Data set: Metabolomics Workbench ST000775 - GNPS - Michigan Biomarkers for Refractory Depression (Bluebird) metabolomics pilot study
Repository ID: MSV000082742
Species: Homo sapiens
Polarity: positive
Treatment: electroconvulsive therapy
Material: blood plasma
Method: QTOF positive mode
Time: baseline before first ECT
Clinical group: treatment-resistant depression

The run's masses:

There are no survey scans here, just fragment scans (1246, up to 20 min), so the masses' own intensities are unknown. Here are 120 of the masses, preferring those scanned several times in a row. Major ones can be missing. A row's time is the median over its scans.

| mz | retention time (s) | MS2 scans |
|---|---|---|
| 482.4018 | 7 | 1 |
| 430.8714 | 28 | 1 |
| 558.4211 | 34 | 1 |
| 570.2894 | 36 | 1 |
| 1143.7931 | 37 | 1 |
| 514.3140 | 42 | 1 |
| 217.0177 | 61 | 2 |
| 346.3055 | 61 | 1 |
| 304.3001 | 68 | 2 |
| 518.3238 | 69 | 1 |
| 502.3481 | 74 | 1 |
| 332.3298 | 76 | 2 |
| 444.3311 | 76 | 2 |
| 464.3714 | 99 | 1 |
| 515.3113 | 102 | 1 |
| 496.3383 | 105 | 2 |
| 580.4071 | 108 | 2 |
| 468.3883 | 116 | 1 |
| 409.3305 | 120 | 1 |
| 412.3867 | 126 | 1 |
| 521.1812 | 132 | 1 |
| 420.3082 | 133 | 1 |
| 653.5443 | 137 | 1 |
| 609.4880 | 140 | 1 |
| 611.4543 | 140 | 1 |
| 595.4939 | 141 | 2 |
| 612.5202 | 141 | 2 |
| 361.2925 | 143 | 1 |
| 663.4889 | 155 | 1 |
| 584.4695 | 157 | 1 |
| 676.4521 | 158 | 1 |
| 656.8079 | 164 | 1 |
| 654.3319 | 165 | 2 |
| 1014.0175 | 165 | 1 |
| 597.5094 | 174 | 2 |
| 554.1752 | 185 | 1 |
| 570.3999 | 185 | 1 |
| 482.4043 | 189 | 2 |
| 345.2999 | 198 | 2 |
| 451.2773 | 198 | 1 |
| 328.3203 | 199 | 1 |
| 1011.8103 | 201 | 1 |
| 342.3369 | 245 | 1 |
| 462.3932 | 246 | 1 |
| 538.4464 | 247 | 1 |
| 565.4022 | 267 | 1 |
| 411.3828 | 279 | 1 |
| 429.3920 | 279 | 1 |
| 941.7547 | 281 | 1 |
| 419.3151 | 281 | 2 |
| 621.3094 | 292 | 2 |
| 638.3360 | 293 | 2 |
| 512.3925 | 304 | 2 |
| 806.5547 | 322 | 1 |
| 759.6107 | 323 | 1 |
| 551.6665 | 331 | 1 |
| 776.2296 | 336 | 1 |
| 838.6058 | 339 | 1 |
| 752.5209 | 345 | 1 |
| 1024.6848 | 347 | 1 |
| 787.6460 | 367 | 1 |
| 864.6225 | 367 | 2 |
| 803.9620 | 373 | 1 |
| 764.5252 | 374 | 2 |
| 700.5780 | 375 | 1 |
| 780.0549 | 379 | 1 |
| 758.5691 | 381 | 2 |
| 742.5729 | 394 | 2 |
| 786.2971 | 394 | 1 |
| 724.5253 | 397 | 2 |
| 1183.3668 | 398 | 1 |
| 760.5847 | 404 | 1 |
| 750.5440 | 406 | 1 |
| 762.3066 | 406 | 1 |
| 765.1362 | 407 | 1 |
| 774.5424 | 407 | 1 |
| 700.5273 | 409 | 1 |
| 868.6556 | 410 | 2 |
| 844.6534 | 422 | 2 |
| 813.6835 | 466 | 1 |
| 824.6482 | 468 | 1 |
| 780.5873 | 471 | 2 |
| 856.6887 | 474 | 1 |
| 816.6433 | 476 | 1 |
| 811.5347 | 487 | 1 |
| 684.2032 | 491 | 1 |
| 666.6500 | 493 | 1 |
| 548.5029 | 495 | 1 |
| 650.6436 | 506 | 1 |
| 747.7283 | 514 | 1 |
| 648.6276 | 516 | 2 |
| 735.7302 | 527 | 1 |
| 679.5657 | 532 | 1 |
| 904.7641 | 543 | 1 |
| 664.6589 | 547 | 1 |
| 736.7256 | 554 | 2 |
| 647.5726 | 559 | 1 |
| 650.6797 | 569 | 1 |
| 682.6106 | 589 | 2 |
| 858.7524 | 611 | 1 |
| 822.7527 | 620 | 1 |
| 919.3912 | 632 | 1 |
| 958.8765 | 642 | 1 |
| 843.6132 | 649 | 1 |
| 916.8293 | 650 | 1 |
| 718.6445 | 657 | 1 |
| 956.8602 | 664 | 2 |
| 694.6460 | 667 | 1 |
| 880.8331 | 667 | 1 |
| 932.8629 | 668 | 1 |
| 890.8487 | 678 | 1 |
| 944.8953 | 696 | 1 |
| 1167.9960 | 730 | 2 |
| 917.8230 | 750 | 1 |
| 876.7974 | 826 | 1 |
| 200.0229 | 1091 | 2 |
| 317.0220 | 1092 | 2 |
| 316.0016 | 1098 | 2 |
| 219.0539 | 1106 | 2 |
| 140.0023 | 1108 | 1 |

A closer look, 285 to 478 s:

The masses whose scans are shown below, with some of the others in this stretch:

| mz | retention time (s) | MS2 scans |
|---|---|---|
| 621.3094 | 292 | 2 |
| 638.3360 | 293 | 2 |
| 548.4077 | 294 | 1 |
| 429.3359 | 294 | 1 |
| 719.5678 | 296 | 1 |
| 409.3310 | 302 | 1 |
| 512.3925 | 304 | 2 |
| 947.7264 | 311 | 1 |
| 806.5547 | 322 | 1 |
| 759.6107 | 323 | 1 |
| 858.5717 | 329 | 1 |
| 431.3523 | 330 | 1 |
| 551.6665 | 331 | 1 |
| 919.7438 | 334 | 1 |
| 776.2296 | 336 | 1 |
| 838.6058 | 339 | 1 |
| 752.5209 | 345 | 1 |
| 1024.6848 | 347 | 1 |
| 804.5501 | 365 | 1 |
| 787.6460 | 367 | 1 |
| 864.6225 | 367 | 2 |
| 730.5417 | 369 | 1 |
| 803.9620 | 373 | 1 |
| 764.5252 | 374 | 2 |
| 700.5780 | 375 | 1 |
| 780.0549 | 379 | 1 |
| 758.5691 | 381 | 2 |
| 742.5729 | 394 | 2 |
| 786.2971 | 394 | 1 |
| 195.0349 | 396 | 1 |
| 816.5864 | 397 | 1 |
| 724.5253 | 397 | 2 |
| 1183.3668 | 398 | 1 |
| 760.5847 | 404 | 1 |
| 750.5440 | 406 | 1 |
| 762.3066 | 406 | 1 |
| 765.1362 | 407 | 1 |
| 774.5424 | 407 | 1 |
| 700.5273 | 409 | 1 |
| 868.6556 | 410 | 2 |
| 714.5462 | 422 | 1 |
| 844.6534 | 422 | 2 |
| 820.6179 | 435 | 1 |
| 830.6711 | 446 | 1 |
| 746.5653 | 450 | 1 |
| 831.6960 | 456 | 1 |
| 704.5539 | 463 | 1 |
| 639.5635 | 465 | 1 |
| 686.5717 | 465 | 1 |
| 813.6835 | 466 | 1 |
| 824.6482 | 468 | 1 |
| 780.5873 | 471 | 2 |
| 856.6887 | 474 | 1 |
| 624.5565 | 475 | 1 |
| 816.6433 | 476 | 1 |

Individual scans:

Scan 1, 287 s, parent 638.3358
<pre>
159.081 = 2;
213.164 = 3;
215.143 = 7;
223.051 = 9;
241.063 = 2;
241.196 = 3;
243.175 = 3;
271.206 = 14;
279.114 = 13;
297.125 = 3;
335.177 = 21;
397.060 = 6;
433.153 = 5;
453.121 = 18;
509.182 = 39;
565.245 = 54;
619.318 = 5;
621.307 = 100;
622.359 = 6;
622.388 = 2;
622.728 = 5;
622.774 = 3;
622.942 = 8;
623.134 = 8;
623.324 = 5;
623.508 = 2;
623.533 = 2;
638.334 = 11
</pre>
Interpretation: Best ion formula, uncertain: C33H54NO7P2+.

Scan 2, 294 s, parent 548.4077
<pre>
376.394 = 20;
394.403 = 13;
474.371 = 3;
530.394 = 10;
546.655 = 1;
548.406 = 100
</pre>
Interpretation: Candidate ion formulas, none certain: C29H59NO6P+ 0.87; C31H54N3O5+ 0.09. Top candidate: [M+H]+ of C29H58NO6P. If C29H59NO6P+: peaks explained: 530.394 C29H57NO5P+, 474.371 C26H53NO4P+, 394.403 C26H52NO+, 376.394 C26H50N+.

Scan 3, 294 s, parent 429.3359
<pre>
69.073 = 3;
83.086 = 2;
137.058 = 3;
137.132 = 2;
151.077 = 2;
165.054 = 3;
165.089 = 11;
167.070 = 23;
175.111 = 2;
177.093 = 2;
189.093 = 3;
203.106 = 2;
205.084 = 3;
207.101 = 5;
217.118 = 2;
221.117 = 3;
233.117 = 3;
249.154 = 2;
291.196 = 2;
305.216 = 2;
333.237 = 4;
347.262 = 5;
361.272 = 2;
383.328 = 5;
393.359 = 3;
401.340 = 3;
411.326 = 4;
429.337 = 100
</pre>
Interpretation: C28H45O3+; most likely C28H44O3 as [M+H]+. No structure assigned.
Peak formulas, by exact mass: 83.086: C6H11+; 137.132: C10H17+; 151.077: C9H11O2+; 165.054: C9H9O3+; 167.070: C9H11O3+; 175.111: C12H15O+; 203.106: C13H15O2+; 207.101: C12H15O3+; 221.117: C13H17O3+; 233.117: C14H17O3+; 291.196: C18H27O3+; 401.340: C27H45O2+ (loss of CO); 411.326: C28H43O2+ (loss of H2O); 429.337: C28H45O3+ precursor

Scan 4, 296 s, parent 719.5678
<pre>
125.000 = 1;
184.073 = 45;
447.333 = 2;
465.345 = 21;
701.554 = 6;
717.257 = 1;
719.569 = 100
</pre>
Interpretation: C39H80N2O7P+; most likely C39H79N2O7P as [M+H]+. No structure assigned.
Peak formulas, by exact mass: 184.073: C5H15NO4P+; 465.345: C23H50N2O5P+; 719.569: C39H80N2O7P+ precursor

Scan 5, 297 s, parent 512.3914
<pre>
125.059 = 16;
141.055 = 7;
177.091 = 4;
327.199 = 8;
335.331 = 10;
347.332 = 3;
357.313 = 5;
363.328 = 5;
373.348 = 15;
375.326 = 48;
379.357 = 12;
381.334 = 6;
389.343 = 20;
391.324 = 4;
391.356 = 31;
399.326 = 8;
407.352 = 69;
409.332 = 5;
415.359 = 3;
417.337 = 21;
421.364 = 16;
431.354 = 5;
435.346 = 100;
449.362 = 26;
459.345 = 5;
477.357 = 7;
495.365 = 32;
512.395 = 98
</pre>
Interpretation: C29H54NO6+; most likely C29H50O6 as [M+NH4]+. No structure assigned.
Peak formulas, by exact mass: 125.059: C7H9O2+; 141.055: C7H9O3+; 335.331: C23H43O+; 363.328: C24H43O2+; 373.348: C26H45O+; 375.326: C25H43O2+; 379.357: C25H47O2+; 381.334: C24H45O3+; 389.343: C26H45O2+; 391.356: C26H47O2+; 399.326: C27H43O2+; 407.352: C26H47O3+; 409.332: C25H45O4+; 417.337: C27H45O3+; 431.354: C28H47O3+; 435.346: C27H47O4+ (loss of C2H7NO2); 449.362: C28H49O4+ (loss of CH5NO2); 459.345: C29H47O4+ (loss of 2 H2O + NH3); 477.357: C29H49O5+ (loss of H2O + NH3); 512.395: C29H54NO6+ precursor

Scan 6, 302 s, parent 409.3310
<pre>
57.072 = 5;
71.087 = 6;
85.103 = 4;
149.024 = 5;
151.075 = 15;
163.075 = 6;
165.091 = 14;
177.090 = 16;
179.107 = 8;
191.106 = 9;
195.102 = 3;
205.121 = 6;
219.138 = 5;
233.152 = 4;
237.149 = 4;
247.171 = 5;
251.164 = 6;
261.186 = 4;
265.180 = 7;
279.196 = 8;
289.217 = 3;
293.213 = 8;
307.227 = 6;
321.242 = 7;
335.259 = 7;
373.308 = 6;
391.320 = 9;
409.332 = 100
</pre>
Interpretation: Formula only (level 4): ion C25H45O4+; adduct uncertain.
Peak formulas, by exact mass: 71.087: C5H11+; 151.075: C9H11O2+; 163.075: C10H11O2+; 165.091: C10H13O2+; 177.090: C11H13O2+; 179.107: C11H15O2+; 191.106: C12H15O2+; 195.102: C11H15O3+; 205.121: C13H17O2+; 219.138: C14H19O2+; 237.149: C14H21O3+; 251.164: C15H23O3+; 265.180: C16H25O3+; 279.196: C17H27O3+; 293.213: C18H29O3+; 307.227: C19H31O3+; 321.242: C20H33O3+ (loss of C5H12O); 335.259: C21H35O3+ (loss of C4H10O); 391.320: C25H43O3+ (loss of H2O); 409.332: C25H45O4+ precursor

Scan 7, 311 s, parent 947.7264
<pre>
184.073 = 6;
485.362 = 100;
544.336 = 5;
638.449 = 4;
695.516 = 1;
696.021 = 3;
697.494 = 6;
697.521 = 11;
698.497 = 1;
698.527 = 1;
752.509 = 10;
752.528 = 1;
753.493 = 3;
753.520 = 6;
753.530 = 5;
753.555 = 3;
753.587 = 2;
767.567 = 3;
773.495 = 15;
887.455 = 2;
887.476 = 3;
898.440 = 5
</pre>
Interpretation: Best ion formula, uncertain: C58H100NaO8+. Another ion of the same compound would help confirm this.

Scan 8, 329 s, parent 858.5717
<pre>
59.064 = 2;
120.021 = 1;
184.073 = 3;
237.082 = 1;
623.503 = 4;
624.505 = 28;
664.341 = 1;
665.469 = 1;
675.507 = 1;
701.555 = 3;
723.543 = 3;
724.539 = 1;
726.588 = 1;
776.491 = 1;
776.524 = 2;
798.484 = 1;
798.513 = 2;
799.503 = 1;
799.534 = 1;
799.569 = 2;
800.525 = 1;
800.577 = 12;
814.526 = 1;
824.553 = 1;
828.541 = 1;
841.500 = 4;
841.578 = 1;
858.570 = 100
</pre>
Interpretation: Best ion formula, uncertain: C50H76N5O7+. Another ion of the same compound would help confirm this.
Peak formulas, by exact mass: 776.524: C46H70N3O7+ (loss of C4H6N2); 798.513: C47H68N5O6+ (loss of C3H8O); 799.569: C49H75N4O5+ (loss of CHNO2); 800.525: C48H70N3O7+ (loss of C2H6N2); 858.570: C50H76N5O7+ precursor

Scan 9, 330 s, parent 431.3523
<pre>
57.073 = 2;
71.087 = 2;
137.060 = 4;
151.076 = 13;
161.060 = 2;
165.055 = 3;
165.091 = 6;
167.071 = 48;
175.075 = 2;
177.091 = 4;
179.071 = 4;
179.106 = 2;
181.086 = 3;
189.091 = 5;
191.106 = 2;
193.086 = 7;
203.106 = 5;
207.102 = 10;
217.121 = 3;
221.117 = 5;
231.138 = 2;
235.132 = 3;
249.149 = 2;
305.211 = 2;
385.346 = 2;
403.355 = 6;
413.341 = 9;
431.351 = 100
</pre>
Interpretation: Ion formula C28H47O3+; adduct and structure open.
Peak formulas, by exact mass: 137.060: C8H9O2+; 151.076: C9H11O2+; 161.060: C10H9O2+; 165.055: C9H9O3+; 165.091: C10H13O2+; 167.071: C9H11O3+; 175.075: C11H11O2+; 177.091: C11H13O2+; 179.071: C10H11O3+; 179.106: C11H15O2+; 181.086: C10H13O3+; 189.091: C12H13O2+; 191.106: C12H15O2+; 193.086: C11H13O3+; 203.106: C13H15O2+; 207.102: C12H15O3+; 217.121: C14H17O2+; 221.117: C13H17O3+; 235.132: C14H19O3+; 403.355: C27H47O2+ (loss of CO); 413.341: C28H45O2+ (loss of H2O); 431.351: C28H47O3+ precursor

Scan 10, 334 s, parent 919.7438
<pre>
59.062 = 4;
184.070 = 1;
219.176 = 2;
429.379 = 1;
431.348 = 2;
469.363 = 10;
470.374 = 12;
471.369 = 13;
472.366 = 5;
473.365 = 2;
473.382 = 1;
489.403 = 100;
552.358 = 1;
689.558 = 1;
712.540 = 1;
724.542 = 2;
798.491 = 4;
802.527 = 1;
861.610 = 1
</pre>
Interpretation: A weak lead: PS O-45:1, C51H100NO9P, [M+NH4]+.
Peak formulas, by exact mass: 470.374: C27H53NO3P+; 472.366: C26H50NO6+

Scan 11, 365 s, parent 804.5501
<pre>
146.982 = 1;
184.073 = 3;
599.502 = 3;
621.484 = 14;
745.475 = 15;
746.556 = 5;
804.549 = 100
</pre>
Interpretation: C44H80NNaO8P+; most likely C44H80NO8P as [M+Na]+. No structure assigned. Likely class: Glycerophospholipids.
Peak formulas, by exact mass: 146.982: C2H5NaO4P+; 745.475: C41H71NaO8P+ (loss of C3H9N); 804.549: C44H80NNaO8P+ precursor

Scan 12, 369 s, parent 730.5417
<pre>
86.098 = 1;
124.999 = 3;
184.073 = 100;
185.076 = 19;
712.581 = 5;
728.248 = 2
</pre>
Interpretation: Best ion formula, uncertain: C40H77NO8P+. Likely class: Glycerophospholipids.
Peak formulas, by exact mass: 184.073: C5H15NO4P+

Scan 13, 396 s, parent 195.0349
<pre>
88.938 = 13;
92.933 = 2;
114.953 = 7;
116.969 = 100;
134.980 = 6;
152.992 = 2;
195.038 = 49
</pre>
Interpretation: Likely inorganic or metal-containing ion.

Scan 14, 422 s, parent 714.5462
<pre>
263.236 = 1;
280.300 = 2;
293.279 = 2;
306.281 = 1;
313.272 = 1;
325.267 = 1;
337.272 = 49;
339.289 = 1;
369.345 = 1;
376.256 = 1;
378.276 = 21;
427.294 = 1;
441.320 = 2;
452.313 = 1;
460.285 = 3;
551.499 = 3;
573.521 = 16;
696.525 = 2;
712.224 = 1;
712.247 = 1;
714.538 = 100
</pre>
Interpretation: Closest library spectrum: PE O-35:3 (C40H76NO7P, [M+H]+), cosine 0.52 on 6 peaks; too weak to name it.

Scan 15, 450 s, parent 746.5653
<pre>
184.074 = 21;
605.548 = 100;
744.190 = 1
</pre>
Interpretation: Ion formula C41H81NO8P+; adduct and structure open.
Peak formulas, by exact mass: 184.074: C5H15NO4P+; 605.548: C39H73O4+

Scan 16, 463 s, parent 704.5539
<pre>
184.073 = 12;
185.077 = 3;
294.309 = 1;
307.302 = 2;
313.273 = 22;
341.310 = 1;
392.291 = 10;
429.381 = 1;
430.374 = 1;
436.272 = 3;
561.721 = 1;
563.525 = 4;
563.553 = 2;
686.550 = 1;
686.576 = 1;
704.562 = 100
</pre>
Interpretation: [M+H]+ of PC O-31:1, C39H78NO7P (rule-based lipid annotation). Only the total of carbons and double bonds is known.
Peak formulas, by exact mass: 184.073: C5H15NO4P+; 307.302: C21H39O+; 313.273: C19H37O3+; 392.291: C20H43NO4P+; 704.562: C39H79NO7P+ precursor

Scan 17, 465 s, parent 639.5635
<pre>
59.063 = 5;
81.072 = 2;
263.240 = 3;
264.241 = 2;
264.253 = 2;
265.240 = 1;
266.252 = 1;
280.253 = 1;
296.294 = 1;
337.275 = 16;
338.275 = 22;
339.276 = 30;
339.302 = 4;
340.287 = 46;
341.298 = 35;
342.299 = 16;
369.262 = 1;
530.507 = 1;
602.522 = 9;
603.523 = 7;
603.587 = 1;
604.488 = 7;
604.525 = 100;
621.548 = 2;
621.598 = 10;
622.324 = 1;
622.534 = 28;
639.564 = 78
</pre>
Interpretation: Best ion formula, uncertain: C38H75N2O5+. Another ion of the same compound would help confirm this.

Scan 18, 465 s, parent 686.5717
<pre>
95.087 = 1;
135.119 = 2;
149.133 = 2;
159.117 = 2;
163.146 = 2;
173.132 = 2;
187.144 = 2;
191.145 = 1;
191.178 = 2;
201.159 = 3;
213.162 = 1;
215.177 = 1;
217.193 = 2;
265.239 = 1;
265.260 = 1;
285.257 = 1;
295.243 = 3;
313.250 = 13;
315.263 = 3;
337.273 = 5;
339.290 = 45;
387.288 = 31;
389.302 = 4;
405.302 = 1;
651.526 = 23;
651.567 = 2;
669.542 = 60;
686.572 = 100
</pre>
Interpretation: C43H76NO5+; most likely C43H72O5 as [M+NH4]+. No structure assigned. Likely class: Glycerolipids.
Peak formulas, by exact mass: 295.243: C22H31+; 337.273: C21H37O3+; 339.290: C21H39O3+; 387.288: C25H39O3+; 669.542: C43H73O5+ (loss of NH3); 686.572: C43H76NO5+ precursor

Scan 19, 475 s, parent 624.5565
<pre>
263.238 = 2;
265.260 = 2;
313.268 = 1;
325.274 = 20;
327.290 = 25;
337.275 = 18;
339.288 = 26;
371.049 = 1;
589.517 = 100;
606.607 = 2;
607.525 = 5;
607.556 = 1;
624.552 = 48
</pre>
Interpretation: diacylglycerol; DG 35:2; C38H70O5; [M+NH4]+.
Peak formulas, by exact mass: 325.274: C20H37O3+; 327.290: C20H39O3+; 337.275: C21H37O3+; 339.288: C21H39O3+; 589.517: C38H69O4+ (loss of H2O + NH3); 624.552: C38H74NO5+ precursor

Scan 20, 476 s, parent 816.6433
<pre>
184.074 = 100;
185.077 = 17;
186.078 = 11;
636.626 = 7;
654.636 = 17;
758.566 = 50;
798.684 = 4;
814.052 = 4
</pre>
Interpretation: PC 38:1, C46H90NO8P, [M+H]+; phosphatidylcholine by its class-specific fragments. Only the total of carbons and double bonds is known.
Peak formulas, by exact mass: 184.074: C5H15NO4P+; 758.566: C42H81NO8P+ (loss of C4H10)

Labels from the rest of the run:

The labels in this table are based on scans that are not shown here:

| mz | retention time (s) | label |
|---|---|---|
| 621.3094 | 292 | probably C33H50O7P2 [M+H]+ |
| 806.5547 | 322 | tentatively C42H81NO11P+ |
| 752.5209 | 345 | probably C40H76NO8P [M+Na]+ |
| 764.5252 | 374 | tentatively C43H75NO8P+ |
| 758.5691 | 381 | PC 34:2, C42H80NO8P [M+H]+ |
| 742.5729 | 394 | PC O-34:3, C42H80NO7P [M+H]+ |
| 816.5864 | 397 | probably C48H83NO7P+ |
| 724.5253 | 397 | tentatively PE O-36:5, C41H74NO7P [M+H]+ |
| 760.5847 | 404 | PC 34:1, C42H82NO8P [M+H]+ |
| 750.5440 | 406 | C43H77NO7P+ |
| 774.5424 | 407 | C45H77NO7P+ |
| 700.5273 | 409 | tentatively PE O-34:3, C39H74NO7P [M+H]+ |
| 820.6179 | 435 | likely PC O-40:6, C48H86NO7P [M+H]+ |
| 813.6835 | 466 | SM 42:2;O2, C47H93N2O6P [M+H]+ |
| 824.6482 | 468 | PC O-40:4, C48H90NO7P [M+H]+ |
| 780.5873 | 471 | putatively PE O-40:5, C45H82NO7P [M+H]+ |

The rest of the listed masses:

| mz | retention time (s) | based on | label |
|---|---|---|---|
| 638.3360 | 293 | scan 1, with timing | probably [M+NH4]+ of the molecule that gives 621.3094 (C33H50O7P2) |
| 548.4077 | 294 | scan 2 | unknown |
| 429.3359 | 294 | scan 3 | probably C28H44O3 [M+H]+ |
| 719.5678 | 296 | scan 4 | probably C39H79N2O7P [M+H]+ |
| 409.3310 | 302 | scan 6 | C25H45O4+ |
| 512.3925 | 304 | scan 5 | probably C29H50O6 [M+NH4]+ |
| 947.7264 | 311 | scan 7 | tentatively C58H100NaO8+ |
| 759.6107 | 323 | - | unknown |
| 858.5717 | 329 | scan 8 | tentatively C50H76N5O7+ |
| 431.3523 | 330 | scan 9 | C28H47O3+ |
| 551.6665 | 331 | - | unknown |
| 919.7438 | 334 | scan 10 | tentatively PS O-45:1, C51H100NO9P [M+NH4]+ |
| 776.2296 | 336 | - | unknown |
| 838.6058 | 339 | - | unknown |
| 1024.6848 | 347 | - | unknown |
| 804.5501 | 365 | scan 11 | probably C44H80NO8P [M+Na]+ |
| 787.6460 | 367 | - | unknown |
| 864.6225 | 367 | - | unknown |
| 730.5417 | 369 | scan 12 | tentatively C40H77NO8P+ |
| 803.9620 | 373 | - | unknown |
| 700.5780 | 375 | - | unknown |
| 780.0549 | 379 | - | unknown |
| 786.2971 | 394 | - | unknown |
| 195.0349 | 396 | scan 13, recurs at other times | probably an inorganic or metal-containing ion (perhaps background, or a peak's tail) |
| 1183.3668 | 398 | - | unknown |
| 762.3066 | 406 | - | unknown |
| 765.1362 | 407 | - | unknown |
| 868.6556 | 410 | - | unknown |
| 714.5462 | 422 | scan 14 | unknown |
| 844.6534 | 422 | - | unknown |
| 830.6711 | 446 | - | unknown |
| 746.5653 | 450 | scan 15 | C41H81NO8P+ |
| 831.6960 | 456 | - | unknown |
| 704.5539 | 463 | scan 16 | PC O-31:1, C39H78NO7P [M+H]+ |
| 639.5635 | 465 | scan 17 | tentatively C38H75N2O5+ |
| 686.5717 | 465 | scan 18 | probably C43H72O5 [M+NH4]+ |
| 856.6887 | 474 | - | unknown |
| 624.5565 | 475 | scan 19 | DG 35:2, C38H70O5 [M+NH4]+ |
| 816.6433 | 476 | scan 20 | PC 38:1, C46H90NO8P [M+H]+ |

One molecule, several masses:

- At 292 s, 2 masses probably come from one molecule, C33H50O7P2: 621.3094 [M+H]+ and 638.3360 [M+NH4]+.